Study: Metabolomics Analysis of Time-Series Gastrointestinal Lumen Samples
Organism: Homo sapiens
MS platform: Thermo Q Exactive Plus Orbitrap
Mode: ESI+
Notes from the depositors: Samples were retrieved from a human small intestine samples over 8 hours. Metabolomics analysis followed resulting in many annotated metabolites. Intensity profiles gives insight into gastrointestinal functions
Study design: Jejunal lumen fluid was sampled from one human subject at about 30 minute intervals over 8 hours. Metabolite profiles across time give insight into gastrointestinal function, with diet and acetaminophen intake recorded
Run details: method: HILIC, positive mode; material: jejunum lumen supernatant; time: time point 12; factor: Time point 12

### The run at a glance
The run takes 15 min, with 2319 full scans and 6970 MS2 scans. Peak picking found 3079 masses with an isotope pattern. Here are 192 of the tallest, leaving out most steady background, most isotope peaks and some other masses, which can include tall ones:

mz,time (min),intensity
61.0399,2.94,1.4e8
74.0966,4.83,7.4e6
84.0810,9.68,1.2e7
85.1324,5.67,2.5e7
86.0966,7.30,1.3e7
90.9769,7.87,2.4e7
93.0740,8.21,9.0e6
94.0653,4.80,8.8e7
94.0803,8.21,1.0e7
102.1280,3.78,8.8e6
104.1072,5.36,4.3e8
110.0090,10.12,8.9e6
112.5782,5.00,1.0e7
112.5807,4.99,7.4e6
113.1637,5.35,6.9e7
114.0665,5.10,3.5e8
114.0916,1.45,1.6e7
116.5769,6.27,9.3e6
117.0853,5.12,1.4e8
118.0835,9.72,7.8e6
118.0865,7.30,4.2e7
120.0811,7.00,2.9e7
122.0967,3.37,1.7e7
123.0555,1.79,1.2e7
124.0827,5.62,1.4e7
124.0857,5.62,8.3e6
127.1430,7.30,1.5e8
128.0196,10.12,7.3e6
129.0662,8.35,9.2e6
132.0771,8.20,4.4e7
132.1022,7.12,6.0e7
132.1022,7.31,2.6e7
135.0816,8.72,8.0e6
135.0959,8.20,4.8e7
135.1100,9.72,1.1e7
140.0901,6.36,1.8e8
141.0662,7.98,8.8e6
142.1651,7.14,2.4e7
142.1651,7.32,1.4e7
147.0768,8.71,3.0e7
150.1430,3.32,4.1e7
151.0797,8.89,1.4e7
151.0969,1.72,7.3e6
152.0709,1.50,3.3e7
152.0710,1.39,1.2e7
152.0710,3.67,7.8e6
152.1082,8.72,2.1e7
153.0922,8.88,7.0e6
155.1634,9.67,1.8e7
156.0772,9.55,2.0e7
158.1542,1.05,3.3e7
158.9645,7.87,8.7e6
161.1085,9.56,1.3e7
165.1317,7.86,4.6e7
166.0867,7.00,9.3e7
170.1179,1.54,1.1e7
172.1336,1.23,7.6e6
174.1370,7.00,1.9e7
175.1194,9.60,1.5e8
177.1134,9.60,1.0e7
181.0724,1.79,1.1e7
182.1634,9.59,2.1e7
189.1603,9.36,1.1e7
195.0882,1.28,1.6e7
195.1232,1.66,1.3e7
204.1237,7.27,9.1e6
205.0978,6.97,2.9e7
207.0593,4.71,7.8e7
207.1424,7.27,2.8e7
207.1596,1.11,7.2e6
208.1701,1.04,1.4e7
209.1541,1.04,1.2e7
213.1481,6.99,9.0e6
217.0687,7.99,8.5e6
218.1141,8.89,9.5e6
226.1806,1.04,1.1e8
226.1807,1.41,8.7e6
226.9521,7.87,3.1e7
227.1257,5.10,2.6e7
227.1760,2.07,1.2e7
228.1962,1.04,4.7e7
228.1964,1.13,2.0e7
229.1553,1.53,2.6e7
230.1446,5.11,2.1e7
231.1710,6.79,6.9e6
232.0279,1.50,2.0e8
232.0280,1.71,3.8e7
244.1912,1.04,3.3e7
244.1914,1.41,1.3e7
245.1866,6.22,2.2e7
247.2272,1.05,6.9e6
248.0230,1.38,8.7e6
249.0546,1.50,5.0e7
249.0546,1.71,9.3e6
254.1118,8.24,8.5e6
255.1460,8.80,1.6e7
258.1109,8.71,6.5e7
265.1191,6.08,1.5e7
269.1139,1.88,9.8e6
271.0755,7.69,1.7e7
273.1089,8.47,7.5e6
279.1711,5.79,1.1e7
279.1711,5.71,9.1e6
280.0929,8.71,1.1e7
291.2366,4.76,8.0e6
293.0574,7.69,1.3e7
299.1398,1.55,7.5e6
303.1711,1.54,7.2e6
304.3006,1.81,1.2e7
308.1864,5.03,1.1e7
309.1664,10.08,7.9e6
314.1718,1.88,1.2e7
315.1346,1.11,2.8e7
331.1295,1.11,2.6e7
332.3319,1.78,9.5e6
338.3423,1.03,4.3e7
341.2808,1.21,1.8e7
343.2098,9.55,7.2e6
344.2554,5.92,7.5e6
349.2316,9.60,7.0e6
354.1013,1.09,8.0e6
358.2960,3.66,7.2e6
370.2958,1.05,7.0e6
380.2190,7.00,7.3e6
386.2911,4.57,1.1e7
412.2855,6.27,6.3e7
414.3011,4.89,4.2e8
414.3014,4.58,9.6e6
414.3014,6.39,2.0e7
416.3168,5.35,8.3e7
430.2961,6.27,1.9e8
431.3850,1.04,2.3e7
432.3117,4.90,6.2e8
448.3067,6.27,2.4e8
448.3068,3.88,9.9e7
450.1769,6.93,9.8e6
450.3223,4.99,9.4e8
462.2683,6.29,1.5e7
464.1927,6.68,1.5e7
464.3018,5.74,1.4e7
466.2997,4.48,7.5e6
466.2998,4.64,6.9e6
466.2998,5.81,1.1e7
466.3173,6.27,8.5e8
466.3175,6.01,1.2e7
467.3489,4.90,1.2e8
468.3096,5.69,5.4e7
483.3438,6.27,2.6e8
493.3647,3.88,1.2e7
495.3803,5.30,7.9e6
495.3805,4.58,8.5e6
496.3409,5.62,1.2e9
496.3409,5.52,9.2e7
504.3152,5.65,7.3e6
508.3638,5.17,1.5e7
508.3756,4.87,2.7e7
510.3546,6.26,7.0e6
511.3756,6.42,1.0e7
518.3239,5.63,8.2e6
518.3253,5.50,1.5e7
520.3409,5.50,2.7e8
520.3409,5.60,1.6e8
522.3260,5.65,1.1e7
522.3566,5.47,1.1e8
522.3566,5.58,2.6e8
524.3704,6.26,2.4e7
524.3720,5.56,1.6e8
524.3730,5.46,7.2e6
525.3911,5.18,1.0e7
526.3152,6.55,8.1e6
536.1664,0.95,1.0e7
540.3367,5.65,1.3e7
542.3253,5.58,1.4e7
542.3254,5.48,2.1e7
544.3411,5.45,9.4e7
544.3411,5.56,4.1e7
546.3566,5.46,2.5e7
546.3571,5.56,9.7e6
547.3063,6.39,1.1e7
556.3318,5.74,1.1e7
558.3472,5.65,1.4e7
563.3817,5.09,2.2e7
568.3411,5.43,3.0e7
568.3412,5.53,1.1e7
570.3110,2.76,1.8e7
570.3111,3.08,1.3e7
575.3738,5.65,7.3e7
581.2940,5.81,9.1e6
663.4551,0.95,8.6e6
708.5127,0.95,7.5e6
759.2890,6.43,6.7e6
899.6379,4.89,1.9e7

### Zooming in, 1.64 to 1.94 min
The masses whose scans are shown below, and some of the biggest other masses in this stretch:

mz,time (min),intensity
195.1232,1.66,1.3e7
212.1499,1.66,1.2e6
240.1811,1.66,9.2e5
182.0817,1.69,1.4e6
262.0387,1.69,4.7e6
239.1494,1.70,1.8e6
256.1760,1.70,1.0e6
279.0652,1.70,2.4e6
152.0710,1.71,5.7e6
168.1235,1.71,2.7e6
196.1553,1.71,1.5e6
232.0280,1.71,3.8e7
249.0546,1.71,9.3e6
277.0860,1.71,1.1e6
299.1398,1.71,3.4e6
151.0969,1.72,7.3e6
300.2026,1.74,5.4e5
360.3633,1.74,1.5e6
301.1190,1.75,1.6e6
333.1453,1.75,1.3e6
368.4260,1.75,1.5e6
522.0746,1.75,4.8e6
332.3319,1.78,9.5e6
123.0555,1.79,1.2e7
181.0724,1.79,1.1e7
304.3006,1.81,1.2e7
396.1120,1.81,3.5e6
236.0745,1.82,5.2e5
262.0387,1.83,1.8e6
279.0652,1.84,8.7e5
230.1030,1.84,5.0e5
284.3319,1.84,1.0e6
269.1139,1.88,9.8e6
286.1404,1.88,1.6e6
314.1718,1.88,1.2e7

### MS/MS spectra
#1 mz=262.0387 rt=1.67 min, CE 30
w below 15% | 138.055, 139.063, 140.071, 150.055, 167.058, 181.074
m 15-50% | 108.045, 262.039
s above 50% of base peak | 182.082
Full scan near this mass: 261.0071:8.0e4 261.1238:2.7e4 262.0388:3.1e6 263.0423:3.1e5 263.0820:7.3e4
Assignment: Composition C9H12NO6S+; not identified further. Likely class: Organic sulfuric acids and derivatives.
Peaks: 262.039 precursor; 182.082 C9H12NO3+ (SO3 lost); 140.071 C7H10NO2+; 108.045 C6H6NO+

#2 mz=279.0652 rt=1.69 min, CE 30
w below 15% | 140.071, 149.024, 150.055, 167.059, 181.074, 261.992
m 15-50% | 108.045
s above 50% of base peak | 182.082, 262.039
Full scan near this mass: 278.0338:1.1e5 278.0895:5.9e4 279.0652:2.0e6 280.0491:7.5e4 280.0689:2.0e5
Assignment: C9H15N2O6S+; most likely C9H11NO6S as [M+NH4]+. No structure assigned. Likely class: Organic sulfuric acids and derivatives.
Structure candidates for C9H11NO6S [M+NH4]+, most likely first: 0.21 (4-acetamido-2-methoxyphenyl) hydrogen sulfate, COc1cc(NC(C)=O)ccc1OS(=O)(=O)O; 0.09 COc1ccc(NC(C)=O)cc1OS(=O)(=O)O (in silico); 0.04 2-methoxyacetaminophen sulfate, COc1cc(OS(=O)(=O)O)ccc1NC(C)=O; 0.66 not listed
Peaks: 262.039 C9H12NO6S+ (NH3 lost); 182.082 C9H12NO3+ (H3NO3S lost); 149.024 C8H5O3+; 140.071 C7H10NO2+; 108.045 C6H6NO+

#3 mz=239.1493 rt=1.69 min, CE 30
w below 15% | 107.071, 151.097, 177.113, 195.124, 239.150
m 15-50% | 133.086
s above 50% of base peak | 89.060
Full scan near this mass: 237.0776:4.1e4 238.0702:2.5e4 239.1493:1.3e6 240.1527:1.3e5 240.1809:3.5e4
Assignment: Composition C10H23O6+; not identified further. Likely class: Organooxygen compounds.
Peaks: 239.150 precursor; 177.113 C8H17O4+ (C2H6O2 lost); 151.097 C6H15O4+ (C4H8O2 lost); 133.086 C6H13O3+; 107.071 C4H11O3+; 89.060 C4H9O2+

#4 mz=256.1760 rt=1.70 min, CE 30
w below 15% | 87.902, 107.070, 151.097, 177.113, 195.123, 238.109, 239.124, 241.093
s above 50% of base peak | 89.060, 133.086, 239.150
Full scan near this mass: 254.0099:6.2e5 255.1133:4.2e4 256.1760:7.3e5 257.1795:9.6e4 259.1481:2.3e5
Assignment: [M+NH4]+ of C10H22O6: pentaethylene glycol, OCCOCCOCCOCCOCCO. Likely class: Organooxygen compounds.
Structure candidates for C10H22O6 [M+NH4]+, most likely first: 0.91 pentaethylene glycol, OCCOCCOCCOCCOCCO; 0.09 not listed
Peaks: 239.150 C10H23O6+ (NH3 lost); 195.123 C8H19O5+ (*OCCOCCOCCOCCO); 177.113 C8H17O4+ (*CCOCCOCCOCCO); 133.086 C6H13O3+ (*CCOCCOCCO); 89.060 C4H9O2+ (*CCOCCO)

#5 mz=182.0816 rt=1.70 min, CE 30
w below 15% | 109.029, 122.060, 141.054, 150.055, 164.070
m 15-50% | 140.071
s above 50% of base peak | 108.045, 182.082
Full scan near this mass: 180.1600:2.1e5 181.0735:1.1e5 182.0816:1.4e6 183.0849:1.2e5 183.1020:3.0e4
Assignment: Elutes with scan 2, whose fragments include this mass, so it may be a piece formed before the scan. Without that clue: Composition C9H12NO3+; not identified further.
Peaks: 182.082 precursor; 150.055 C8H8NO2+ (CH4O lost); 140.071 C7H10NO2+ (C2H2O lost); 108.045 C6H6NO+ (C3H6O2 lost)

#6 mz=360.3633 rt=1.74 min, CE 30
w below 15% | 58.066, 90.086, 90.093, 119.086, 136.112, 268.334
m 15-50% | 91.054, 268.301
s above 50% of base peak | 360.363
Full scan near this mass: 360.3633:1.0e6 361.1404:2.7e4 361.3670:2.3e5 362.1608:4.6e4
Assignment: Cetalkonium, CCCCCCCCCCCCCCCC[N+](C)(C)Cc1ccccc1 or a close isomer (C25H46N, [M]+). Likely class: Benzene and substituted derivatives.
Peaks: 360.363 precursor; 268.301 C18H38N+ (C7H8 lost); 91.054 C7H7+; 58.066 C3H8N+

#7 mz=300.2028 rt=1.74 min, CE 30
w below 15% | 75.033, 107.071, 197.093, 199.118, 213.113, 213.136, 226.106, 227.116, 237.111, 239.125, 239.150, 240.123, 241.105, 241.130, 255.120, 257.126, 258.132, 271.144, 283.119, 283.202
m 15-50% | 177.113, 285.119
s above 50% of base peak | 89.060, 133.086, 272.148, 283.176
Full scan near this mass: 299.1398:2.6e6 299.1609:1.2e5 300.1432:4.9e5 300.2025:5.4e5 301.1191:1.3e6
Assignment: [M+NH4]+ of C12H26O7; best candidate, uncertain: Hexaethylene glycol, OCCOCCOCCOCCOCCOCCO. This scan alone may not settle the call.
Structure candidates for C12H26O7 [M+NH4]+, most likely first: 0.70 Hexaethylene glycol, OCCOCCOCCOCCOCCOCCO; 0.30 not listed
Peaks: 283.176 C12H27O7+ (NH3 lost); 133.086 C6H13O3+; 89.060 C4H9O2+

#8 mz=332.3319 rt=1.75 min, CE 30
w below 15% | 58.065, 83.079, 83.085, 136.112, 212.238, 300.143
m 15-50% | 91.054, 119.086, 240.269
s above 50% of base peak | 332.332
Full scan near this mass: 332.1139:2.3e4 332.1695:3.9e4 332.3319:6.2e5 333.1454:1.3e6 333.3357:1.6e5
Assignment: Best ion formula, uncertain: C23H42N+.
Peaks: 332.332 precursor; 240.269 C16H34N+ (C7H8 lost); 212.238 C14H30N+; 136.112 C9H14N+; 119.086 C9H11+; 91.054 C7H7+; 58.065 C3H8N+

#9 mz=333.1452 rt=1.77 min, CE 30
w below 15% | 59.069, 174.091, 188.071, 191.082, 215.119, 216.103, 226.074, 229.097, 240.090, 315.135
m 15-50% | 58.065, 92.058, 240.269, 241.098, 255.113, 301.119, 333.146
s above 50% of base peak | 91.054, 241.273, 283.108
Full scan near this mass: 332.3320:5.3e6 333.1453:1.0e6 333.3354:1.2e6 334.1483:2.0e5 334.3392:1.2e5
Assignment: Best ion formula, uncertain: C17H21N2O5+. This scan alone may not settle the call. The spectrum may be mixed.
Peaks: 333.146 precursor; 315.135 C17H19N2O4+ (H2O lost); 301.119 C16H17N2O4+ (CH4O lost); 283.108 C16H15N2O3+; 255.113 C15H15N2O2+ (C2H6O3 lost); 241.098 C14H13N2O2+ (C3H8O3 lost); 229.097 C13H13N2O2+; 216.103 C13H14NO2+; 191.082 C10H11N2O2+; 174.091 C11H12NO+; 91.054 C7H7+; 58.065 C3H8N+

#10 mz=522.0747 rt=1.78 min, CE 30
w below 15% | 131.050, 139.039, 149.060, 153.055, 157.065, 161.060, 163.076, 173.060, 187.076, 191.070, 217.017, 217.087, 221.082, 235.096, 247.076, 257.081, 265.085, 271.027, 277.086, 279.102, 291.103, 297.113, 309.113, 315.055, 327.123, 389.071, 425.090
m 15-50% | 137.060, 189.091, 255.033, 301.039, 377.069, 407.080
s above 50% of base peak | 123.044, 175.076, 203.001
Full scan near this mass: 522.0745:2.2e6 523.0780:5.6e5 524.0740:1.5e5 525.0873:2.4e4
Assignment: C19H24NO12S2+; most likely C19H20O12S2 as [M+NH4]+. No structure assigned. Likely class: Furanoid lignans.
Structure candidates for C19H20O12S2 [M+NH4]+, most likely first: 0.09 COc1cc(C2OCC3C(c4ccc(OS(=O)(=O)O)c(O)c4)OCC23)ccc1OS(=O)(=O)O (in silico); 0.06 COc1cc(C2OCC3C(c4ccc(O)c(OS(=O)(=O)O)c4)OCC23)ccc1OS(=O)(=O)O (in silico); 0.85 not listed
Peaks: 425.090 C19H21O9S+ (H3NO3S lost); 377.069 C18H17O7S+; 301.039 C12H13O7S+; 297.113 C18H17O4+; 279.102 C18H15O3+; 271.027 C11H11O6S+; 255.033 C11H11O5S+; 247.076 C17H11O2+; 235.096 C13H15O4+; 221.082 C12H13O4+; 217.017 C8H9O5S+; 203.001 C7H7O5S+; 189.091 C12H13O2+; 187.076 C12H11O2+; 175.076 C11H11O2+; 163.076 C10H11O2+; 161.060 C10H9O2+; 157.065 C11H9O+; 153.055 C8H9O3+; 137.060 C8H9O2+; 131.050 C9H7O+; 123.044 C7H7O2+

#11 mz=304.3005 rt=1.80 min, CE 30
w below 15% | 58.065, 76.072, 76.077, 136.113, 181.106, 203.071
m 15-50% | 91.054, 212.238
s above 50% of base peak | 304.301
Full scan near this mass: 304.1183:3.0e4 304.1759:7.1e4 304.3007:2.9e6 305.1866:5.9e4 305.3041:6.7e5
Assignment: Composition C21H38N+; not identified further. Likely class: Benzene and substituted derivatives.
Peaks: 304.301 precursor; 212.238 C14H30N+ (C7H8 lost); 91.054 C7H7+; 58.065 C3H8N+

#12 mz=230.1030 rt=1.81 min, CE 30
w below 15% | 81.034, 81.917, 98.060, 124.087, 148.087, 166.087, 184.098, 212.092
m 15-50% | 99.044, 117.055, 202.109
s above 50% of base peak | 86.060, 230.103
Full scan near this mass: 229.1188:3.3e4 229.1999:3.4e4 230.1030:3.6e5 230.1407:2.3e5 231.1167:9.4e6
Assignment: Composition C10H16NO5+; not identified further.
Peaks: 230.103 precursor; 212.092 C10H14NO4+ (H2O lost); 202.109 C9H16NO4+ (CO lost); 166.087 C9H12NO2+ (CH2O2 + H2O lost); 117.055 C5H9O3+; 99.044 C5H7O2+; 98.060 C5H8NO+; 86.060 C4H8NO+

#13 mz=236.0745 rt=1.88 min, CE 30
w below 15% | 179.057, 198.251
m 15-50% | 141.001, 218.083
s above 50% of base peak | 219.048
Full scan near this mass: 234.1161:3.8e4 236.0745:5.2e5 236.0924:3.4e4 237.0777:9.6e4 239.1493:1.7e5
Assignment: Composition C12H14NO2S+; not identified further.
Peaks: 219.048 C12H11O2S+ (NH3 lost); 141.001 C6H5O2S+ (C6H9N lost)

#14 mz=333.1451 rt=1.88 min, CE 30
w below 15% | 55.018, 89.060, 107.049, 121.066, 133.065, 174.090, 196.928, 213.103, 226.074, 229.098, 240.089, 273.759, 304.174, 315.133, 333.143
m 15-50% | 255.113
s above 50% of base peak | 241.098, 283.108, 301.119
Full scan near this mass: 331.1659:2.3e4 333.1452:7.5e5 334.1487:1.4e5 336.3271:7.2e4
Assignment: C17H21N2O5+; most likely C17H20N2O5 as [M+H]+. No structure assigned.
Peaks: 333.143 precursor; 301.119 C16H17N2O4+ (CH4O lost); 283.108 C16H15N2O3+; 255.113 C15H15N2O2+ (C2H6O3 lost); 241.098 C14H13N2O2+ (C3H8O3 lost); 229.098 C13H13N2O2+; 226.074 C13H10N2O2+•; 133.065 C9H9O+; 107.049 C7H7O+

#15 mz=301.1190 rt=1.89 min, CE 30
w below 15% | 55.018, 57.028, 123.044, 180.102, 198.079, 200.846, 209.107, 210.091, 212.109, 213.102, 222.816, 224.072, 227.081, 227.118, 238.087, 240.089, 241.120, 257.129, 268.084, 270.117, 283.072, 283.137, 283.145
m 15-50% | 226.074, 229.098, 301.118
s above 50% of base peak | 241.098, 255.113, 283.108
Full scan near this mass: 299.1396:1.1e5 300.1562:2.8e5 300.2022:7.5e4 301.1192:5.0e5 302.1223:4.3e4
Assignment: Comes out with scan 14, whose fragments include this mass, so it may be a piece formed before the scan. Going by this scan only: Composition C16H17N2O4+; not identified further.
Peaks: 301.118 precursor; 283.108 C16H15N2O3+ (H2O lost); 255.113 C15H15N2O2+ (CH2O2 lost); 241.098 C14H13N2O2+ (C2H4O2 lost); 240.089 C14H12N2O2+•; 229.098 C13H13N2O2+ (C3H4O2 lost); 227.118 C14H15N2O+ (C2H2O3 lost); 227.081 C13H11N2O2+ (C3H6O2 lost); 226.074 C13H10N2O2+•; 213.102 C13H13N2O+ (C3H4O3 lost); 123.044 C7H7O2+; 55.018 C3H3O+

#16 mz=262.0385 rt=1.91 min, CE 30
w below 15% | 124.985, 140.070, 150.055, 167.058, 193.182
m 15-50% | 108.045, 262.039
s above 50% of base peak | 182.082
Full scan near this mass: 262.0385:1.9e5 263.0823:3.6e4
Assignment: C9H12NO6S+; most likely C9H11NO6S as [M+H]+. No structure assigned. Likely class: Organic sulfuric acids and derivatives.
Structure candidates for C9H11NO6S [M+H]+, most likely first: 0.44 (4-acetamido-2-methoxyphenyl) hydrogen sulfate, COc1cc(NC(C)=O)ccc1OS(=O)(=O)O; 0.08 COc1ccc(NC(C)=O)cc1OS(=O)(=O)O (in silico); 0.48 not listed
Peaks: 262.039 precursor; 182.082 C9H12NO3+ (SO3 lost); 140.070 C7H10NO2+; 108.045 C6H6NO+

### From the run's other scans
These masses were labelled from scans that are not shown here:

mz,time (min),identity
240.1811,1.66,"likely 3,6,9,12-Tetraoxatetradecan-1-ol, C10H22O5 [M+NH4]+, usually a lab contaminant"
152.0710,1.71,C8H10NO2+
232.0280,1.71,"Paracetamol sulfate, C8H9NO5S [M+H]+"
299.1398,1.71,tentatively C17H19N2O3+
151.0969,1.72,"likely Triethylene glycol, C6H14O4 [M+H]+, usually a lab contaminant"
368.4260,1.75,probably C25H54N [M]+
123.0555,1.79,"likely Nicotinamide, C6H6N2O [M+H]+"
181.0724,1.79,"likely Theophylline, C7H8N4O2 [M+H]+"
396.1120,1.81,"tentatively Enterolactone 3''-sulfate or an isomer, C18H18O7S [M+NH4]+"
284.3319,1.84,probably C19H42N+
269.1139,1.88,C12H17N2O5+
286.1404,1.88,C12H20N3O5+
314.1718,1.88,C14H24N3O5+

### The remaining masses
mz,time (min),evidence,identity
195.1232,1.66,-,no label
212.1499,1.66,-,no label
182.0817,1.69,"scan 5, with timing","C9H12NO3+, probably an in-source fragment of the molecule that gives 279.0652 (C9H11NO6S)"
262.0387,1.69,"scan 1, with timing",probably [M+H]+ of the molecule that gives 279.0652 (C9H11NO6S)
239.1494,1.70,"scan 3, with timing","probably [M+H]+ of the molecule that gives 256.1760 (pentaethylene glycol), usually a lab contaminant"
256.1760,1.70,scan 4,"pentaethylene glycol, C10H22O6 [M+NH4]+, usually a lab contaminant"
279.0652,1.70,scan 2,probably C9H11NO6S [M+NH4]+
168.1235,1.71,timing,"probably [M+NH4]+ of the molecule that gives 151.0969 (likely Triethylene glycol), usually a lab contaminant"
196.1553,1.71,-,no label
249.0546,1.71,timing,probably [M+NH4]+ of the molecule that gives 232.0280 (Paracetamol sulfate)
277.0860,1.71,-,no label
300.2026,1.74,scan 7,"tentatively Hexaethylene glycol, C12H26O7 [M+NH4]+, usually a lab contaminant"
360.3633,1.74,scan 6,"Cetalkonium or an isomer, C25H46N [M]+, usually a lab contaminant"
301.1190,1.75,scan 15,C16H17N2O4+
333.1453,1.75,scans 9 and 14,probably C17H20N2O5 [M+H]+
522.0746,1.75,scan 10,probably C19H20O12S2 [M+NH4]+
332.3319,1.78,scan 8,tentatively C23H42N+
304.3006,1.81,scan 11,C21H38N+
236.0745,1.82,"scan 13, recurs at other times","C12H14NO2S+ (perhaps background, or a peak's tail)"
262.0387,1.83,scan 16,probably C9H11NO6S [M+H]+
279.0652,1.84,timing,probably [M+NH4]+ of the molecule that gives 262.0387 (C9H11NO6S)
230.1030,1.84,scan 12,C10H16NO5+

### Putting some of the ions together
- At 1.70 min, 2 masses probably come from one molecule, pentaethylene glycol (C10H22O6), usually a lab contaminant: 256.1760 [M+NH4]+ and 239.1494 [M+H]+.
- At 1.70 min, 3 masses probably come from one molecule, C9H11NO6S: 279.0652 [M+NH4]+, 262.0387 [M+H]+ and 182.0817 fragment.
- At 1.71 min, 2 masses probably come from one molecule, Paracetamol sulfate (C8H9NO5S): 232.0280 [M+H]+ and 249.0546 [M+NH4]+.
- At 1.72 min, 2 masses probably come from one molecule, likely Triethylene glycol (C6H14O4), usually a lab contaminant: 151.0969 [M+H]+ and 168.1235 [M+NH4]+.
- At 1.83 min, 2 masses probably come from one molecule, C9H11NO6S: 262.0387 [M+H]+ and 279.0652 [M+NH4]+.